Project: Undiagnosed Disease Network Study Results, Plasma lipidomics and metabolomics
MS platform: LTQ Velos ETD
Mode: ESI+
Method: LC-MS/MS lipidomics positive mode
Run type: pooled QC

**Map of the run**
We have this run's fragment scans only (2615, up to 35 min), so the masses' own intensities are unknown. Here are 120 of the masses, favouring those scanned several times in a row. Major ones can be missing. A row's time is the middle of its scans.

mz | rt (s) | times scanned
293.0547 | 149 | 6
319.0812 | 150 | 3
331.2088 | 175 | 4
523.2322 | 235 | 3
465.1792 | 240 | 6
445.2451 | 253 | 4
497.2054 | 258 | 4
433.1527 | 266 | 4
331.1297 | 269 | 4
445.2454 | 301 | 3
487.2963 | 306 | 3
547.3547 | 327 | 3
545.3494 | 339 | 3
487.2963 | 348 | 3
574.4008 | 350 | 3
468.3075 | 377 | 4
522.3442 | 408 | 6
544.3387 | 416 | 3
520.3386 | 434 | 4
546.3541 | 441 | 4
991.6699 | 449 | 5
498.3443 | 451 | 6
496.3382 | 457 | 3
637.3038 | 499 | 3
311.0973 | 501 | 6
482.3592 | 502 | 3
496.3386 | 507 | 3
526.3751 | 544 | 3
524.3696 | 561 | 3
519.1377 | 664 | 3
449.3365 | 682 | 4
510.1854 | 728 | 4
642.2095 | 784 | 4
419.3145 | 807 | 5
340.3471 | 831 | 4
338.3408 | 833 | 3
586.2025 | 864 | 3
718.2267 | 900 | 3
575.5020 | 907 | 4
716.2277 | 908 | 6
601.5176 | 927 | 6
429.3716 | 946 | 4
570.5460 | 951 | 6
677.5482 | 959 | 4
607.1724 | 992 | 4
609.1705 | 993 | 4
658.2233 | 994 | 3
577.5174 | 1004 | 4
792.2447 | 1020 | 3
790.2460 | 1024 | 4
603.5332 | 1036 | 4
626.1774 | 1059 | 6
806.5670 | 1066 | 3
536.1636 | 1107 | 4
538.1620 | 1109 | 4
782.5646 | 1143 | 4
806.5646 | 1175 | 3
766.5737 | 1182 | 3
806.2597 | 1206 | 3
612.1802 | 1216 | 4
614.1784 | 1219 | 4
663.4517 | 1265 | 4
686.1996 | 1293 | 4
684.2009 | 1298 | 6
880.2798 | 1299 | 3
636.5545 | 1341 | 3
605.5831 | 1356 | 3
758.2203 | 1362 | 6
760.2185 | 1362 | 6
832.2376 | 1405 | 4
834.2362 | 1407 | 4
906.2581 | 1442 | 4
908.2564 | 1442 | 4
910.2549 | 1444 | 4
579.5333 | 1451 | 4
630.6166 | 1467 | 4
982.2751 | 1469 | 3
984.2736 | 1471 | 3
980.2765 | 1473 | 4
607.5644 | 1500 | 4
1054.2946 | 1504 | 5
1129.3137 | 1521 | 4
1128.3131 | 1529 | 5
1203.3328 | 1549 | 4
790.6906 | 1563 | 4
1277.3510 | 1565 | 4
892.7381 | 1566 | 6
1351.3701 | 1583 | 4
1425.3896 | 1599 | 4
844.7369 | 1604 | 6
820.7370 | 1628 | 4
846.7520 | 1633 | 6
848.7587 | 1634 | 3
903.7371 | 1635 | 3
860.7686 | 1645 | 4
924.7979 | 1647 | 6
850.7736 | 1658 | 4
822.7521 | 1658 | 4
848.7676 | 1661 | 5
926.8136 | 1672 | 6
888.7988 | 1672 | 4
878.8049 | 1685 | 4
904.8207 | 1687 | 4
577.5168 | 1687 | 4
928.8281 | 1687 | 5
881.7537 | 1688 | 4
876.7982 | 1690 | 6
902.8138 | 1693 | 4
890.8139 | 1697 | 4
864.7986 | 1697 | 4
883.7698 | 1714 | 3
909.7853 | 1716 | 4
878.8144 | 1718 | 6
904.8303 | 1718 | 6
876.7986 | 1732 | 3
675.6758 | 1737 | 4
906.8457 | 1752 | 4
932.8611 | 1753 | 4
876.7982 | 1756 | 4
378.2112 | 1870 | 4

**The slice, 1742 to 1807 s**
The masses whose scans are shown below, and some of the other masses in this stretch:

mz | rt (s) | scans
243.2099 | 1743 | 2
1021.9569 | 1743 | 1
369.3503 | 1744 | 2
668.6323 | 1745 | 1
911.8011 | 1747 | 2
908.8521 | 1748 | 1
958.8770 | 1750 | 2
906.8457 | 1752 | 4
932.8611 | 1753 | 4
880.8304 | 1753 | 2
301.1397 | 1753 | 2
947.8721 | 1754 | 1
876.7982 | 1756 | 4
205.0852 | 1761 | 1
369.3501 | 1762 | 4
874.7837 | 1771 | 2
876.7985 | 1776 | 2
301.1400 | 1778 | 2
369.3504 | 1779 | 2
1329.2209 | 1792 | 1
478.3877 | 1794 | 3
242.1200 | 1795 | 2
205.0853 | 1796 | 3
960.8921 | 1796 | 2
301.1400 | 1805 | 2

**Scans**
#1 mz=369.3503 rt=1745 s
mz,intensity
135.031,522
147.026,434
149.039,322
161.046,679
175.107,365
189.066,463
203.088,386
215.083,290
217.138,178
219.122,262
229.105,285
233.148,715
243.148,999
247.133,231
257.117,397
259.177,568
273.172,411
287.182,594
Composition C27H45+; not identified further. A better scan would help confirm this. Much of the strong signal is not assigned to this ion.

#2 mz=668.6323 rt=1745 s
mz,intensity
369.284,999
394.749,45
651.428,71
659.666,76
Best ion formula, uncertain: C45H82NO2+. A better scan would help confirm this. Much of the strong signal is not assigned to this ion.

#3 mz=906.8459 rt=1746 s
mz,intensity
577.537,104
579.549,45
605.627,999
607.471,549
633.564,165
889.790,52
Best ion formula, uncertain: C57H112NO6+.

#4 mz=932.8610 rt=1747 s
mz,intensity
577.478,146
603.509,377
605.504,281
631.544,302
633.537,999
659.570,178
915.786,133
Composition C59H114NO6+; not identified further. A better scan would help confirm this.

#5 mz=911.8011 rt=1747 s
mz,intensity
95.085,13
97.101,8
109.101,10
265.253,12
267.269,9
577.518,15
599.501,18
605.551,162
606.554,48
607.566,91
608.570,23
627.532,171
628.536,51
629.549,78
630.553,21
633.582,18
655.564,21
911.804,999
C57H108NaO6+; most likely C57H108O6 as [M+Na]+. No structure assigned. Likely class: Glycerolipids.
Fragment ions: 95.085: C7H11+; 97.101: C7H13+; 109.101: C8H13+; 265.253: C18H33O+; 267.269: C18H35O+; 599.501: C37H68NaO4+; 605.551: C39H73O4+; 607.566: C39H75O4+; 627.532: C39H72NaO4+; 633.582: C41H77O4+; 655.564: C41H76NaO4+; 911.804: C57H108NaO6+ (precursor)

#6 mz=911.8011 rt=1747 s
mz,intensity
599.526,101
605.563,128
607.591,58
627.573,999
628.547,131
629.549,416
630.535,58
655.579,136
C57H108NaO6+; most likely C57H108O6 as [M+Na]+. No structure assigned. A better scan would help confirm this.
Fragment ions: 599.526: C36H71O6+; 605.563: C41H74NaO+; 627.573: C42H75O3+

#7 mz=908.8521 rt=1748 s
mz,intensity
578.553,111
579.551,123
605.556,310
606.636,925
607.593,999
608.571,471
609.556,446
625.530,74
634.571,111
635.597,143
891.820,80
Best ion formula, uncertain: C57H112NO6+. The selected precursor is its M+2 isotope peak.

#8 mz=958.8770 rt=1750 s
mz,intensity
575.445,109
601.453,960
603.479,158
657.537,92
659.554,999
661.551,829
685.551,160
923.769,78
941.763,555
Best ion formula, uncertain: C61H116NO6+. A better scan would help confirm this. Much of the strong signal is not assigned to this ion.

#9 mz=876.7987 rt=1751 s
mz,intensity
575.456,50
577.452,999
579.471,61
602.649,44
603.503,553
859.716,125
Composition C55H106NO6+; not identified further. A better scan would help confirm this. Much of the strong signal is not assigned to this ion.

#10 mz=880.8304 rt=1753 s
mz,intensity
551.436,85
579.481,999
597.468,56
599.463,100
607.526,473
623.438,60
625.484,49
Composition C55H110NO6+; not identified further. A better scan would help confirm this. Much of the strong signal is not assigned to this ion.

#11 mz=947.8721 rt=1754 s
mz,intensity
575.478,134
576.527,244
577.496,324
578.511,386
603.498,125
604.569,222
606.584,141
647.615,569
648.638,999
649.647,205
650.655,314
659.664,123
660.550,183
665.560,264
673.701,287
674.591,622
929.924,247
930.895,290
Best ion formula, uncertain: C59H115N2O6+. A better scan would help confirm this.

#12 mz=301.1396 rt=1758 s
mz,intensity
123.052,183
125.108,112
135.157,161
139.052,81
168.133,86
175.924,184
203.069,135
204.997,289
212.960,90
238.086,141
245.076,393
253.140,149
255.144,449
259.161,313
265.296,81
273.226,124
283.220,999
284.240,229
Best ion formula, uncertain: C16H22NaO4+. A better scan would help confirm this.

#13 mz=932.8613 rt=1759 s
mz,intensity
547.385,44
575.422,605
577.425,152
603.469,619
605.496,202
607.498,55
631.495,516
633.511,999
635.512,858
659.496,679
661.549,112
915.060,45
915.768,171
Best ion formula, uncertain: C59H114NO6+. Much of the strong signal is not assigned to this ion.

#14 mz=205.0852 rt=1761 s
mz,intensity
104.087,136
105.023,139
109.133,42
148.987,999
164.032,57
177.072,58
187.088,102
Best ion formula, uncertain: C12H13O3+. A better scan would help confirm this. Much of the strong signal is not assigned to this ion.

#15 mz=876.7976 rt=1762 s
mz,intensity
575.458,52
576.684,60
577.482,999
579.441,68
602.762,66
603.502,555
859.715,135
C55H106NO6+; most likely C55H102O6 as [M+NH4]+. No structure assigned. Likely class: Glycerolipids. A better scan would help confirm this.
Fragment ions: 577.482: C36H65O5+

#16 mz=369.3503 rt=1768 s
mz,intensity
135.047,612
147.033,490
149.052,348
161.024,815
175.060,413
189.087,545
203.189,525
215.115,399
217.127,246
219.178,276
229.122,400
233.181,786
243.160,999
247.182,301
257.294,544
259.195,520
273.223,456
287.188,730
Composition C27H45+; not identified further. A better scan would help confirm this. Much of the strong signal is not assigned to this ion.

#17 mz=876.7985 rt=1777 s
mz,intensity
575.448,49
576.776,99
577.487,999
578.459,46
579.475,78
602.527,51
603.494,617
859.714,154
Composition C55H106NO6+; not identified further. A better scan would help confirm this.

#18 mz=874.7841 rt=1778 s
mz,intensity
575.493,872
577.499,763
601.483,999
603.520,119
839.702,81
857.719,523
Best ion formula, uncertain: C55H104NO6+. Much of the strong signal is not assigned to this ion.

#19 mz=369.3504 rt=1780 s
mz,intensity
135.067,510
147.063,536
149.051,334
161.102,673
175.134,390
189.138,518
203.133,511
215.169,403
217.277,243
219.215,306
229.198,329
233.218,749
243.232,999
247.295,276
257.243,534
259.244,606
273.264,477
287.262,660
Composition C27H45+; not identified further. A better scan would help confirm this. Much of the strong signal is not assigned to this ion.

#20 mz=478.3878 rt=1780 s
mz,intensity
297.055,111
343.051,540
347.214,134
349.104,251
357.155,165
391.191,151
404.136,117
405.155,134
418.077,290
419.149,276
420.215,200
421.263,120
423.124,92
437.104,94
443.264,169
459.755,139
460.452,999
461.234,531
Best ion formula, uncertain: C29H52NO4+. Much of the strong signal is not assigned to this ion.

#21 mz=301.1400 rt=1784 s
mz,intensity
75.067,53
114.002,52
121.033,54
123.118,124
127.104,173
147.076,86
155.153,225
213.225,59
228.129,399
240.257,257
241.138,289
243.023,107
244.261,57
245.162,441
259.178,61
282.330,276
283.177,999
Best ion formula, uncertain: C16H22NaO4+. A better scan would help confirm this.

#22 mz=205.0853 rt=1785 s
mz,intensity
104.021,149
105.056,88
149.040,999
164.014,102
Best ion formula, uncertain: C12H13O3+. Much of the strong signal is not assigned to this ion.

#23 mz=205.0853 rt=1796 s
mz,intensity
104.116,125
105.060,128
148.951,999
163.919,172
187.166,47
Composition C12H13O3+; not identified further. A better scan would help confirm this. Much of the strong signal is not assigned to this ion.

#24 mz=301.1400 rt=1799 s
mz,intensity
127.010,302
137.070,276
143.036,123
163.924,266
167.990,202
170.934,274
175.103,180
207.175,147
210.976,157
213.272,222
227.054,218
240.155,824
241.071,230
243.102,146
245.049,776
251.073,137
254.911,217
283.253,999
Best ion formula, uncertain: C16H22NaO4+. A better scan would help confirm this.

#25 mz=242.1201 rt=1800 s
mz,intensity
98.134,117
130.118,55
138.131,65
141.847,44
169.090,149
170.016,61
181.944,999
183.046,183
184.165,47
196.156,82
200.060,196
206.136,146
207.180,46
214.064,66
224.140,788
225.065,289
Best ion formula, uncertain: C12H20NO2S+. A better scan would help confirm this. Much of the strong signal is not assigned to this ion.

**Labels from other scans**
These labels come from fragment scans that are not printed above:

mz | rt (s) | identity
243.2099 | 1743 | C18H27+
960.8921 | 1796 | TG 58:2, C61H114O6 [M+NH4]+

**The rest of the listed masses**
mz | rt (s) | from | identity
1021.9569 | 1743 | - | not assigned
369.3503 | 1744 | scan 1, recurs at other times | probably C27H45+ (the spectrum may be mixed) (perhaps background, or a peak's tail)
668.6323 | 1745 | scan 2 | tentatively C45H82NO2+ (the spectrum may be mixed)
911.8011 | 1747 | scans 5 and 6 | probably C57H108O6 [M+Na]+
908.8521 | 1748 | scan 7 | perhaps an isotope peak of C57H112NO6+
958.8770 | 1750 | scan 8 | tentatively C61H116NO6+ (the spectrum may be mixed)
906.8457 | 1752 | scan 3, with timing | probably [M+NH4]+ of the molecule that gives 911.8011 (C57H108O6)
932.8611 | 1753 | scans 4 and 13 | probably C59H114NO6+
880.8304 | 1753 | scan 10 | probably C55H110NO6+ (the spectrum may be mixed)
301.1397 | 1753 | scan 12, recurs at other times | tentatively C16H22NaO4+ (perhaps background, or a peak's tail)
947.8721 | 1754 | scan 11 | tentatively C59H115N2O6+
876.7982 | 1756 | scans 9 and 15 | probably C55H102O6 [M+NH4]+
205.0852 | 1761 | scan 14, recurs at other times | tentatively C12H13O3+ (the spectrum may be mixed) (perhaps background, or a peak's tail)
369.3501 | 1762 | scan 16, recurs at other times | probably C27H45+ (the spectrum may be mixed) (perhaps background, or a peak's tail)
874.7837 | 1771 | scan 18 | tentatively C55H104NO6+ (the spectrum may be mixed)
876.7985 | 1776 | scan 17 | probably C55H106NO6+
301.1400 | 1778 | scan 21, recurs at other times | tentatively C16H22NaO4+ (perhaps background, or a peak's tail)
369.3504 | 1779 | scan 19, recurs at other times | probably C27H45+ (the spectrum may be mixed) (perhaps background, or a peak's tail)
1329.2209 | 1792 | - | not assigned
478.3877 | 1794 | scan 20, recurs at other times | tentatively C29H52NO4+ (the spectrum may be mixed) (perhaps background, or a peak's tail)
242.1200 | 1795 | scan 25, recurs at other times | tentatively C12H20NO2S+ (the spectrum may be mixed) (perhaps background, or a peak's tail)
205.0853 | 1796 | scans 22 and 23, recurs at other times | tentatively C12H13O3+ (the spectrum may be mixed) (perhaps background, or a peak's tail)
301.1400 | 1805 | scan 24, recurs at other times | tentatively C16H22NaO4+ (perhaps background, or a peak's tail)

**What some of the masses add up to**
- At 1747 s, 2 masses probably come from one molecule, C57H108O6: 911.8011 [M+Na]+ and 906.8457 [M+NH4]+.